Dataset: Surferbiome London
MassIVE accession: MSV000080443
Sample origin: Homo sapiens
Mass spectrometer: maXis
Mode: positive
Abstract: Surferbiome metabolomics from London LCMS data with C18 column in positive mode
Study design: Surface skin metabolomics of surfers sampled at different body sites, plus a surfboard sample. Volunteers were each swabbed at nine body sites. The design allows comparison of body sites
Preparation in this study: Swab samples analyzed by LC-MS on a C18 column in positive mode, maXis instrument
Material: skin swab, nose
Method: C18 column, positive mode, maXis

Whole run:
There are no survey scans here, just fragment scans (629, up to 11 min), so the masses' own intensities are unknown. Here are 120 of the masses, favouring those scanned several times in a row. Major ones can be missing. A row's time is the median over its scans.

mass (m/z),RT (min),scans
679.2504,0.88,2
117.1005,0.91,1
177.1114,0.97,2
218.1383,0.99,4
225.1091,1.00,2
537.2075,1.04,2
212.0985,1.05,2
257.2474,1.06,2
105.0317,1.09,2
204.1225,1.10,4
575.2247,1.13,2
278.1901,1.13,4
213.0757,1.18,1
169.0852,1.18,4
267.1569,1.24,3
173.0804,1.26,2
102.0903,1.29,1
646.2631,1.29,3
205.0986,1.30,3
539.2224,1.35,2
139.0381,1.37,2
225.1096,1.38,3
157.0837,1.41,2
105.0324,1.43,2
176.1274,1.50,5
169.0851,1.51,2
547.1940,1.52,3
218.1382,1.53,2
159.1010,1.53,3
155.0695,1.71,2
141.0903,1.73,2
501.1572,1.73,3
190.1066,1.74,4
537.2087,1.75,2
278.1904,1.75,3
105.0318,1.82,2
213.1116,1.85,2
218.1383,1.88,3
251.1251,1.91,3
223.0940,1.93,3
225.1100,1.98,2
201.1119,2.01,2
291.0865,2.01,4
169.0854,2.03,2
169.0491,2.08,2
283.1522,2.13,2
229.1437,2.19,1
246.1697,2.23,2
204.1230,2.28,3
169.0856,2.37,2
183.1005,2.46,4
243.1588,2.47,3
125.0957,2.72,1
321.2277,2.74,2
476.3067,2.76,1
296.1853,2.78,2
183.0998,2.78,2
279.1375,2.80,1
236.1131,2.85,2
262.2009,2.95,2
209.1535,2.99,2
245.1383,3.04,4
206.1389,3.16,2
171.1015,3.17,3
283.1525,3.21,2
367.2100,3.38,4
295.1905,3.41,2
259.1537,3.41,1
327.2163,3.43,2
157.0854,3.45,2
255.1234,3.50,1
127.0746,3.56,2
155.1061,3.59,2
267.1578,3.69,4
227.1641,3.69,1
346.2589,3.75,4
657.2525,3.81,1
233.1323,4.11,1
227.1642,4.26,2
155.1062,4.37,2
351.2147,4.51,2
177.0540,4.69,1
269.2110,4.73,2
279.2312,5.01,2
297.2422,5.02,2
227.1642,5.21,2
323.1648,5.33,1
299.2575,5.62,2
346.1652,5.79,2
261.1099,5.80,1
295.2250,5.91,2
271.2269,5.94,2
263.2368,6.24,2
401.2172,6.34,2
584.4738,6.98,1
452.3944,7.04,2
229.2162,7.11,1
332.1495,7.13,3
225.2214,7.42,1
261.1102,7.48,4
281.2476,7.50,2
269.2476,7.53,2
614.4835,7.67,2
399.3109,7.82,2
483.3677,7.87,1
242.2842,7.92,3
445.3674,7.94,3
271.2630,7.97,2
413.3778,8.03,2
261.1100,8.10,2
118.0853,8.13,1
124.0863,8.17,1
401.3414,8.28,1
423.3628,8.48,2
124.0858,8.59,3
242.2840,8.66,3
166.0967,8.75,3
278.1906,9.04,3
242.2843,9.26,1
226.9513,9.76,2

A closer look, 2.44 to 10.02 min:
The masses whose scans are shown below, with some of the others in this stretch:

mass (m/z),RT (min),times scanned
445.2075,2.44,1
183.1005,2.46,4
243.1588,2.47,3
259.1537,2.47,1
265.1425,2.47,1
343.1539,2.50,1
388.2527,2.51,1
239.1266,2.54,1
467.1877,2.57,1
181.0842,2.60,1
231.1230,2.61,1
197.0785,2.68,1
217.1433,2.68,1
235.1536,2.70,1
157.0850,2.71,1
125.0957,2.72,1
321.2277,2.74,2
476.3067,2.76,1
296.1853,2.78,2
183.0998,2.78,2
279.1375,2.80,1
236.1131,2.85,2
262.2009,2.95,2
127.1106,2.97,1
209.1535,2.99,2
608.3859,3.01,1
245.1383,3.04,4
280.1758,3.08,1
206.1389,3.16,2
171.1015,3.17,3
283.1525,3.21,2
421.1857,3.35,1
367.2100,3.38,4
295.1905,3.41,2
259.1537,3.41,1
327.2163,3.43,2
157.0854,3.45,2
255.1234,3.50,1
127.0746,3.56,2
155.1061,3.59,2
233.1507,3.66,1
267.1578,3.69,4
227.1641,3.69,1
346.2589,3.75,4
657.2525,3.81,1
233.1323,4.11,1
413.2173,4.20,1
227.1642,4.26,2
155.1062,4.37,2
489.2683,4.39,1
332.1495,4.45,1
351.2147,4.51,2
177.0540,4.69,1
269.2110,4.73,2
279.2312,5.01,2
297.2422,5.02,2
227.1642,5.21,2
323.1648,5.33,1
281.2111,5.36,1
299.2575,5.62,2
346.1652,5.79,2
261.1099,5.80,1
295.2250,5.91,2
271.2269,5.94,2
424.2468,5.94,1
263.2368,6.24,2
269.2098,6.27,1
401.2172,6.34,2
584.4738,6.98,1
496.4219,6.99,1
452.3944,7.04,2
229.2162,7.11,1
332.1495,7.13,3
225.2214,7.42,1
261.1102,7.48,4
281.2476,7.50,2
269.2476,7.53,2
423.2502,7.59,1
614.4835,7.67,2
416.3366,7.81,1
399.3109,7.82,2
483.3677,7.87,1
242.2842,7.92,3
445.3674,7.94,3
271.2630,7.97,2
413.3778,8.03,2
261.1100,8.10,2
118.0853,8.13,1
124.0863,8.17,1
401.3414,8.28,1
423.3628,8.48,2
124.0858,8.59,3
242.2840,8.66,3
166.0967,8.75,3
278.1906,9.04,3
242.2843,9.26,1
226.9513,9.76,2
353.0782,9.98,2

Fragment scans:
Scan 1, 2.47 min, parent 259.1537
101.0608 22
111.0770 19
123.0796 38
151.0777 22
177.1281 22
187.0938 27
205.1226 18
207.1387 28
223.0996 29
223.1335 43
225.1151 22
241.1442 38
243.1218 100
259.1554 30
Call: Tentative composition C13H23O5+.

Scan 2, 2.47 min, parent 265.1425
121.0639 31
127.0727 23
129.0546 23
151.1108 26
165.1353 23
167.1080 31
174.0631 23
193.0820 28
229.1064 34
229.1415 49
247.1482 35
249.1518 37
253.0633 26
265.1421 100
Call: Composition C15H21O4+; not identified further. This scan alone may not settle the call. Much of the strong signal is not assigned to this ion.

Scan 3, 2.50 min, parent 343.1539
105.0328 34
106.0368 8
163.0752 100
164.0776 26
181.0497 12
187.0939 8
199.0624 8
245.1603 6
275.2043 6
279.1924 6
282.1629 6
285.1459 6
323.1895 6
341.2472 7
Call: Tentatively Di(propylene glycol) dibenzoate, CC(COCC(C)OC(=O)c1ccccc1)OC(=O)c1ccccc1 or a related isomer (C20H22O5, [M+H]+). (p = 0.65).
Chance of each structure for C20H22O5 [M+H]+:
  Di(propylene glycol) dibenzoate, CC(COCC(C)OC(=O)c1ccccc1)OC(=O)c1ccccc1 (43%)
  2-(2-benzoyloxypropoxy)propyl benzoate, CC(COC(=O)c1ccccc1)OCC(C)OC(=O)c1ccccc1 (8%)
  3-(3-benzoyloxypropoxy)propyl benzoate, O=C(OCCCOCCCOC(=O)c1ccccc1)c1ccccc1 (6%)
  other (43%)
Annotated peaks:
  285.1459 C18H21O3+
  181.0497 C9H9O4+
  163.0752 C10H11O2+
  105.0328 C7H5O+

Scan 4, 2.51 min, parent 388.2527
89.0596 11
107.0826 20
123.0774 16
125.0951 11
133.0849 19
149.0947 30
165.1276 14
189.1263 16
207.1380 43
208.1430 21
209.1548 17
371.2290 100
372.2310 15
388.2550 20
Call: Tentative composition C16H38NO9+. This scan alone may not settle the call.

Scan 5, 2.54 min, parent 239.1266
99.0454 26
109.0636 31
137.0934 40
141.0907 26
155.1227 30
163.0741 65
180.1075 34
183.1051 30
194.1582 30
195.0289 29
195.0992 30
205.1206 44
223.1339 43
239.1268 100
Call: Tentative composition C13H19O4+. This scan alone may not settle the call.

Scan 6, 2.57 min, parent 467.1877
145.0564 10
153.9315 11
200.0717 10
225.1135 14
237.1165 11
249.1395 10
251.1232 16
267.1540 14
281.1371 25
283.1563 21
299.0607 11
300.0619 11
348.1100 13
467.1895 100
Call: Tentative composition C21H32NaO10+. This scan alone may not settle the call.

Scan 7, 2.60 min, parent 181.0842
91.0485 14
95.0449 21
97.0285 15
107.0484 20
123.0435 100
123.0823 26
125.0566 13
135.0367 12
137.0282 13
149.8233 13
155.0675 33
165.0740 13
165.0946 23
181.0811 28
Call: By mass alone: 97.0285 C5H5O2+.

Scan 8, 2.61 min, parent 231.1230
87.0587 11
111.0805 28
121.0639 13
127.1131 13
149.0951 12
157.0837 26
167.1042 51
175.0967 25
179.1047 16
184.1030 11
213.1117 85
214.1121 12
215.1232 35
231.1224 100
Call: Composition C11H19O5+; not identified further.

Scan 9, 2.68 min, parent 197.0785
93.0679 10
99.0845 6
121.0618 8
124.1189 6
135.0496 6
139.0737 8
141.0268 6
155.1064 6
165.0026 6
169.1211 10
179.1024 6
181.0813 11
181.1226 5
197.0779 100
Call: Composition C8H14NaO4+; not identified further. Another ion of the same compound would help confirm this.

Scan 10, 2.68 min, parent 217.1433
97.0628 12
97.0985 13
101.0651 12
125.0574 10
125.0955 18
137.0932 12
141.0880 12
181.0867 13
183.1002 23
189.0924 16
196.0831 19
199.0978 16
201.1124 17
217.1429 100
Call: Tentative composition C11H21O4+.

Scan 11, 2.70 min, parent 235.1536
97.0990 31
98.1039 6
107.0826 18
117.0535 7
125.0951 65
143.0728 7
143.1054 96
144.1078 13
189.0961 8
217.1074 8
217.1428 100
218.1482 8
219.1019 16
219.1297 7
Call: Tentative composition C11H23O5+. This scan alone may not settle the call. (p = 0.80).
Annotated peaks:
  217.1428 C11H21O4+
  143.1054 C8H15O2+
  125.0951 C8H13O+
  117.0535 C5H9O3+

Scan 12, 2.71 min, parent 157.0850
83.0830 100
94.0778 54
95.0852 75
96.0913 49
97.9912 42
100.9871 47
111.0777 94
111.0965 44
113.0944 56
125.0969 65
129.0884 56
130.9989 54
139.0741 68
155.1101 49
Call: Composition C8H13O3+; not identified further. This scan alone may not settle the call.

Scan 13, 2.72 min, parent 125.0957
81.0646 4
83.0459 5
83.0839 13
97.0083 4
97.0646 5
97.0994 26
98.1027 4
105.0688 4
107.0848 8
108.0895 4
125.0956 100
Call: Composition C8H13O+; not identified further. This scan alone may not settle the call.

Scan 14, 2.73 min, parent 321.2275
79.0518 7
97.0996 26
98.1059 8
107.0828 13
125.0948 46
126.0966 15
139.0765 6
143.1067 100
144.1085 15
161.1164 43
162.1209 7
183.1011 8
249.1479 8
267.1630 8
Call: Tentative composition C16H33O6+. This scan alone may not settle the call. (p = 0.80).
Annotated peaks:
  161.1164 C8H17O3+
  143.1067 C8H15O2+
  125.0948 C8H13O+

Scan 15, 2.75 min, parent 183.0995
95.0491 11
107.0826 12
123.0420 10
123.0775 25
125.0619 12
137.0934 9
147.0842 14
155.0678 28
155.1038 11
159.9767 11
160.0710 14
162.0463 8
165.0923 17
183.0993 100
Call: Tentative composition C8H16NaO3+.

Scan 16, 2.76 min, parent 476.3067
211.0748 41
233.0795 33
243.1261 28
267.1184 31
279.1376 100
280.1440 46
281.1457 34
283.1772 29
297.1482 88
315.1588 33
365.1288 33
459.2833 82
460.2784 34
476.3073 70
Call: Tentative composition C20H46NO11+. This scan alone may not settle the call.

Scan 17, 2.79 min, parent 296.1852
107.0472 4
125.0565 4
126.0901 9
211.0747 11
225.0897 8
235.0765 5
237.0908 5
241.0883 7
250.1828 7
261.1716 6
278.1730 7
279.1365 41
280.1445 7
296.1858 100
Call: Tentative composition C16H26NO4+. This scan alone may not settle the call.

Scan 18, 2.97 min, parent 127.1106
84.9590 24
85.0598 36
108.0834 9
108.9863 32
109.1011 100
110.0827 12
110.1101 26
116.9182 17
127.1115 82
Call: Losses from the precursor: NH3 to 110.0827. By mass alone: 109.1011 C8H13+.

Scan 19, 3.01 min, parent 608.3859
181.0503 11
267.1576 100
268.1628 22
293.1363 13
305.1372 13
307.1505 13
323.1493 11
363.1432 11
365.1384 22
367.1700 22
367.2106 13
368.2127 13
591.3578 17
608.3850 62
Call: [M+NH4]+ of C26H54O14, probably HO-PEG13-OH, OCCOCCOCCOCCOCCOCCOCCOCCOCCOCCOCCOCCOCCO. This scan alone may not settle the call. (p = 0.75).
Chance of each structure for C26H54O14 [M+NH4]+:
  HO-PEG13-OH, OCCOCCOCCOCCOCCOCCOCCOCCOCCOCCOCCOCCOCCO (75%)
  other (25%)
Annotated peaks:
  608.3850 precursor
  591.3578 C26H55O14+
  323.1493 C17H23O6+
  305.1372 C17H21O5+
  293.1363 C16H21O5+
  267.1576 C15H23O4+

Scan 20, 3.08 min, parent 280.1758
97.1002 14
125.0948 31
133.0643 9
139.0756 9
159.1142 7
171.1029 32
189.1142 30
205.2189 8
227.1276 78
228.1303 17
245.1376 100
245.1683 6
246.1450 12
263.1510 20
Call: Composition C12H26NO6+; not identified further. (p = 1.00). Class: Hydroxy acids and derivatives.
Annotated peaks:
  245.1376 C12H21O5+
  227.1276 C12H19O4+
  189.1142 C12H15NO+•
  139.0756 C8H11O2+
  133.0643 C9H9O+
  125.0948 C8H13O+
  97.1002 C7H13+

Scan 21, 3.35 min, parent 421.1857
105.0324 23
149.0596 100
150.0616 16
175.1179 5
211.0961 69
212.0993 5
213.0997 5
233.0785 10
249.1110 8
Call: Composition C22H29O8+; not identified further. (p = 1.00). Class: Benzene and substituted derivatives.
Annotated peaks:
  249.1110 C14H17O4+
  233.0785 C13H13O4+
  211.0961 C11H15O4+
  149.0596 C9H9O2+
  105.0324 C7H5O+

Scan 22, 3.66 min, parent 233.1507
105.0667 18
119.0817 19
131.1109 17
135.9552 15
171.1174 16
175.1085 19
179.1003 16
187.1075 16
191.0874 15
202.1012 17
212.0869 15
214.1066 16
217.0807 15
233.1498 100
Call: Composition C13H22NaO2+; not identified further. Another ion of the same compound would help confirm this.

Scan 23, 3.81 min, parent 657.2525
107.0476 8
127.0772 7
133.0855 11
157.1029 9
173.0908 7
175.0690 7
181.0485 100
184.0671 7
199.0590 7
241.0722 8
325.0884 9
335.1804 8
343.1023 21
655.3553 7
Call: By mass alone: 173.0908 C7H13N2O3+.

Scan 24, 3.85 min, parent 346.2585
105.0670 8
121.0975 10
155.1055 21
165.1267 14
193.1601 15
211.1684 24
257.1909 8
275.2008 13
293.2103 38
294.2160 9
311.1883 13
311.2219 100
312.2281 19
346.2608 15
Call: Ion C18H36NO5+, likely [M+NH4]+ of C18H32O5; structure open. (p = 0.94).
Annotated peaks:
  346.2608 precursor
  311.2219 C18H31O4+
  293.2103 C18H29O3+
  275.2008 C18H27O2+
  211.1684 C13H23O2+
  165.1267 C11H17O+
  155.1055 C9H15O2+

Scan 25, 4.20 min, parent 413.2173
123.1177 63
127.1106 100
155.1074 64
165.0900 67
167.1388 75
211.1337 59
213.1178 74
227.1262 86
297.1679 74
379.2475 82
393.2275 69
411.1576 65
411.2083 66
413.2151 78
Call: Tentative composition C21H33O8+. Much of the strong signal is not assigned to this ion.

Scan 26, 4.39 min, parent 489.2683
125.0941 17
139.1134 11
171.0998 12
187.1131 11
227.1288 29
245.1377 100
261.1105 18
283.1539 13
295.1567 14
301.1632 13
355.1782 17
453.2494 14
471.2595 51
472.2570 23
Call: Tentative composition C24H41O10+. This scan alone may not settle the call. (p = 0.78).
Annotated peaks:
  471.2595 C24H39O9+
  301.1632 C15H25O6+
  283.1539 C15H23O5+
  261.1105 C15H17O4+
  245.1377 C12H21O5+
  171.0998 C9H15O3+

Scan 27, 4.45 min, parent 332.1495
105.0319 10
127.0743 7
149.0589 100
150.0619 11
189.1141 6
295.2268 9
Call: Composition C18H22NO5+; not identified further. (p = 0.97).
Annotated peaks:
  149.0589 C9H9O2+
  127.0743 C7H11O2+

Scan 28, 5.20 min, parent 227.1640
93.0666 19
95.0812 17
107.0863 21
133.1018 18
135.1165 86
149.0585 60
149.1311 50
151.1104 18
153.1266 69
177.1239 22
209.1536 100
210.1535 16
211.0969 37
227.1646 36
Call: Composition C13H23O3+; not identified further. (p = 0.99).
Chance of each structure for C13H22O3 [M+H]+:
  methyl 2-[2-(3-methylbutyl)-3-oxocyclopentyl]acetate, COC(=O)CC1CCC(=O)C1CCC(C)C (5%)
  methyl 2-(1-hydroxy-2-pentylcyclopent-2-en-1-yl)acetate, CCCCCC1=CCCC1(O)CC(=O)OC (4%)
  Methyl dihydrojasmonate, CCCCCC1C(=O)CCC1CC(=O)OC (4%)
  other (87%)
Annotated peaks:
  227.1646 precursor
  209.1536 C13H21O2+
  153.1266 C10H17O+
  151.1104 C10H15O+
  149.1311 C11H17+
  135.1165 C10H15+

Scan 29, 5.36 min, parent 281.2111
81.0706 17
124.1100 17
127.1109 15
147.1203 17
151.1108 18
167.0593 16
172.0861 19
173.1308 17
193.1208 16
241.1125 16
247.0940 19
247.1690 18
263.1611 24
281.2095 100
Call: Composition C17H29O3+; not identified further. Much of the strong signal is not assigned to this ion.

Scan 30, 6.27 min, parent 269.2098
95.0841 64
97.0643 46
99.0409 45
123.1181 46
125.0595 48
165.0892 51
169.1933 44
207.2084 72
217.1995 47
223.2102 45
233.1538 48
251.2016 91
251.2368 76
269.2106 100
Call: Composition C16H29O3+; not identified further. This scan alone may not settle the call. Much of the strong signal is not assigned to this ion.

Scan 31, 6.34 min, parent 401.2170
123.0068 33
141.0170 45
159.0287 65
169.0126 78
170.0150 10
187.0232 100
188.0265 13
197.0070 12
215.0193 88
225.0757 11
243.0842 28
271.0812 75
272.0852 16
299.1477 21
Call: Ion C20H33O8+, likely [M+H]+ of C20H32O8; structure open. (p = 0.95). Class: Carboxylic acids and derivatives.
Annotated peaks:
  299.1477 C15H23O6+
  271.0812 C12H15O7+
  243.0842 C11H15O6+
  225.0757 C11H13O5+
  197.0070 C8H5O6+
  187.0232 C7H7O6+
  169.0126 C7H5O5+
  159.0287 C6H7O5+
  141.0170 C6H5O4+

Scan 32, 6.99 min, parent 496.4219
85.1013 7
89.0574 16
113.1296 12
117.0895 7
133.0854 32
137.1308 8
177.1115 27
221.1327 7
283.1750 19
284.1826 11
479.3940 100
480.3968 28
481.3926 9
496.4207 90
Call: Ion C26H58NO7+, likely [M+NH4]+ of C26H54O7; structure open. (p = 0.91). Class: Organooxygen compounds.
Chance of each structure for C26H54O7 [M+NH4]+:
  3,6,9,12,15,18-Hexaoxadotriacontan-1-ol, CCCCCCCCCCCCCCOCCOCCOCCOCCOCCOCCO (61%)
  other (39%)
Annotated peaks:
  496.4207 precursor
  479.3940 C26H55O7+
  283.1750 C12H27O7+
  85.1013 C6H13+

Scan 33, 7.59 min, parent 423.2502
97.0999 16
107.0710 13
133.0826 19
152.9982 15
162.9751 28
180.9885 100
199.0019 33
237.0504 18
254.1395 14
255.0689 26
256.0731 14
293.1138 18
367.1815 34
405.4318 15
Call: Ion C20H40O7P+, likely [M+H]+ of C20H39O7P; structure open.

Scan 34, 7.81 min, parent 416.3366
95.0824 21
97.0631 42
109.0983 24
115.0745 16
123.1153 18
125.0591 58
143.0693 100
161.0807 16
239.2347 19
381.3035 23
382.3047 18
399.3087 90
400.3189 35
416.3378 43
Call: Ion C23H46NO5+, likely [M+NH4]+ of C23H42O5; structure open. (p = 0.93).
Annotated peaks:
  416.3378 precursor
  399.3087 C23H43O5+
  239.2347 C16H31O+
  161.0807 C7H13O4+
  143.0693 C7H11O3+
  125.0591 C7H9O2+
  115.0745 C6H11O2+

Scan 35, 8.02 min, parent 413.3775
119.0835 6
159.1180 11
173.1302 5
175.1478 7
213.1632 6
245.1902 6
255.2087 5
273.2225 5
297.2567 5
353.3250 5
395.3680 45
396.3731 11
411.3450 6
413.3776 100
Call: Composition C29H49O+; not identified further. (p = 0.99).
Chance of each structure for C29H48O [M+H]+:
  C=C1CC(C)C(O)CC1=CC(C)=C1CCCC2(C)C1CCC2C(C)CCCC(C)C (7%)
  C=C1C(=CC=C2CCCC3(C)C2CCC3C(C)CCCC(C)CC)CC(C)CC1O (7%)
  other (86%)
Annotated peaks:
  413.3776 precursor
  395.3680 C29H47+
  297.2567 C22H33+
  255.2087 C19H27+
  245.1902 C17H25O+
  213.1632 C16H21+
  175.1478 C13H19+

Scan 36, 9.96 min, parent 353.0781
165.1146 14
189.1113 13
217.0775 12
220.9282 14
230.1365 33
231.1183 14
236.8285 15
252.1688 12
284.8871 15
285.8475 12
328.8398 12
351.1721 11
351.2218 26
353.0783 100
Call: Tentative composition C18H18KO5+. Another ion of the same compound would help confirm this. Much of the strong signal is not assigned to this ion.

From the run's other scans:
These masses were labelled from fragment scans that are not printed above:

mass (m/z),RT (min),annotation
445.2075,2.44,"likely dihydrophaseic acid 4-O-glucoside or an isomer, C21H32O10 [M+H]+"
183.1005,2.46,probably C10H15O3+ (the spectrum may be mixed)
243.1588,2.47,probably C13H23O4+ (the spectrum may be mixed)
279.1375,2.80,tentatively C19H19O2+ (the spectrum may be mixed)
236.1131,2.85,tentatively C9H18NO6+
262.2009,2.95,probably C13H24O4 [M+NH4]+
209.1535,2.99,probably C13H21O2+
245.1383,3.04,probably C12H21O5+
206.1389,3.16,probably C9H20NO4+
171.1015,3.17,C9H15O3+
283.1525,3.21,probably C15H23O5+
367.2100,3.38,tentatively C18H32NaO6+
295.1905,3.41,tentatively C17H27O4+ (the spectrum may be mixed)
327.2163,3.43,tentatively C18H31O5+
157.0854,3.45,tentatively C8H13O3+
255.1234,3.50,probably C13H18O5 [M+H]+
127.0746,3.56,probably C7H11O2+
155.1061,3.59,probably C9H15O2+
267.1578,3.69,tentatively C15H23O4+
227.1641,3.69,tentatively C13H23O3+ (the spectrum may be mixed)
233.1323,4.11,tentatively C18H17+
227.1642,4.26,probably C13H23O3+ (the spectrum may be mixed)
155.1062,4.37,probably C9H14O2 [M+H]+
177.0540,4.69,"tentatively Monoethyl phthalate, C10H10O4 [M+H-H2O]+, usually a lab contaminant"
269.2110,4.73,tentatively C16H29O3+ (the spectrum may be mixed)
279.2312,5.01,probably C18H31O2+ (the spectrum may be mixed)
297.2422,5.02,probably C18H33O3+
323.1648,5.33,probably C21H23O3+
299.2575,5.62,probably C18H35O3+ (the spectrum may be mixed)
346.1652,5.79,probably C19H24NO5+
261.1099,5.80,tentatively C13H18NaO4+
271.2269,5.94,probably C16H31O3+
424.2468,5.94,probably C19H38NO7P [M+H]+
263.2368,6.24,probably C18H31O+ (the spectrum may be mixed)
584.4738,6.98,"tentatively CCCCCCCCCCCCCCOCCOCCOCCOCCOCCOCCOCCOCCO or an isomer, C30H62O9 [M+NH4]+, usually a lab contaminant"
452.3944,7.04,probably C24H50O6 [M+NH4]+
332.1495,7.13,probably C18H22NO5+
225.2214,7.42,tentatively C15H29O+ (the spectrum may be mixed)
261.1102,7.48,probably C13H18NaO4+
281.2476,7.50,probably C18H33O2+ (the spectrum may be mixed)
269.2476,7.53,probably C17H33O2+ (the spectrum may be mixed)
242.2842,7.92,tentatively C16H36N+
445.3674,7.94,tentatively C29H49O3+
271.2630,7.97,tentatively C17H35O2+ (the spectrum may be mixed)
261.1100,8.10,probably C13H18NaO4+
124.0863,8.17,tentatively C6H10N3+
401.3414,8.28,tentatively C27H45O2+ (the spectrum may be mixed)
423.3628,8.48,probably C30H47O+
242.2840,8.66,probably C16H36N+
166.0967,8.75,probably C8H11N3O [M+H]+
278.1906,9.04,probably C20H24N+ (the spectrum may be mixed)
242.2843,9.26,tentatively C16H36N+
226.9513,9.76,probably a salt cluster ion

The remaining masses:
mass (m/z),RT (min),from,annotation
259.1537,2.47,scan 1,tentatively C13H23O5+
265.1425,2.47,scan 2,probably C15H21O4+ (the spectrum may be mixed)
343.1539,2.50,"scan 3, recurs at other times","tentatively Di(propylene glycol) dibenzoate or an isomer, C20H22O5 [M+H]+, usually a lab contaminant (perhaps background, or a peak's tail)"
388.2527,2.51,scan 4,tentatively C16H38NO9+
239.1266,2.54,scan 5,tentatively C13H19O4+
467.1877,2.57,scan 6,tentatively C21H32NaO10+
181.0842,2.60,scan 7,no label
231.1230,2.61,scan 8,probably C11H19O5+
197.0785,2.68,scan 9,probably C8H14NaO4+
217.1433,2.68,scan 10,tentatively C11H21O4+
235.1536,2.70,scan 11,tentatively C11H23O5+
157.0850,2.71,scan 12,probably C8H13O3+
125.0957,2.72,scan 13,probably C8H13O+
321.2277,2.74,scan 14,tentatively C16H33O6+
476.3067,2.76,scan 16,tentatively C20H46NO11+
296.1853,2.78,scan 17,tentatively C16H26NO4+
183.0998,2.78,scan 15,tentatively C8H16NaO3+
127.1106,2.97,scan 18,no label
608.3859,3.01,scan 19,"likely HO-PEG13-OH, C26H54O14 [M+NH4]+, usually a lab contaminant"
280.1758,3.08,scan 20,C12H26NO6+
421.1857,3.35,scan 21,C22H29O8+
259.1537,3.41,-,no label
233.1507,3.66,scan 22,probably C13H22NaO2+
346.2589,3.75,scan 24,probably C18H32O5 [M+NH4]+
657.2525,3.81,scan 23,no label
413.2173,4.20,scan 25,tentatively C21H33O8+ (the spectrum may be mixed)
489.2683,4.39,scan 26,tentatively C24H41O10+
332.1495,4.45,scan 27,C18H22NO5+
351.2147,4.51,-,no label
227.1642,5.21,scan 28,C13H23O3+
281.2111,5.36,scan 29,probably C17H29O3+ (the spectrum may be mixed)
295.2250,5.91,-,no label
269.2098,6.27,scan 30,probably C16H29O3+ (the spectrum may be mixed)
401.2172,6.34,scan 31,probably C20H32O8 [M+H]+
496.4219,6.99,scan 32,probably C26H54O7 [M+NH4]+
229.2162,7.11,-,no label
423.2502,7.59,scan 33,probably C20H39O7P [M+H]+
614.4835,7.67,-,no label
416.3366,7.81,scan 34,probably C23H42O5 [M+NH4]+
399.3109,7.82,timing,probably [M+H]+ of the molecule that gives 416.3366 (C23H42O5)
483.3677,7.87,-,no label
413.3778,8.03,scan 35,C29H49O+
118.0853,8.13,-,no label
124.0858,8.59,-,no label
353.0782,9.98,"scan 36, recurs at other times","tentatively C18H18KO5+ (the spectrum may be mixed) (perhaps background, or a peak's tail)"

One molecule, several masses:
- At 7.81 min, 2 masses probably come from one molecule, C23H42O5: 416.3366 [M+NH4]+ and 399.3109 [M+H]+.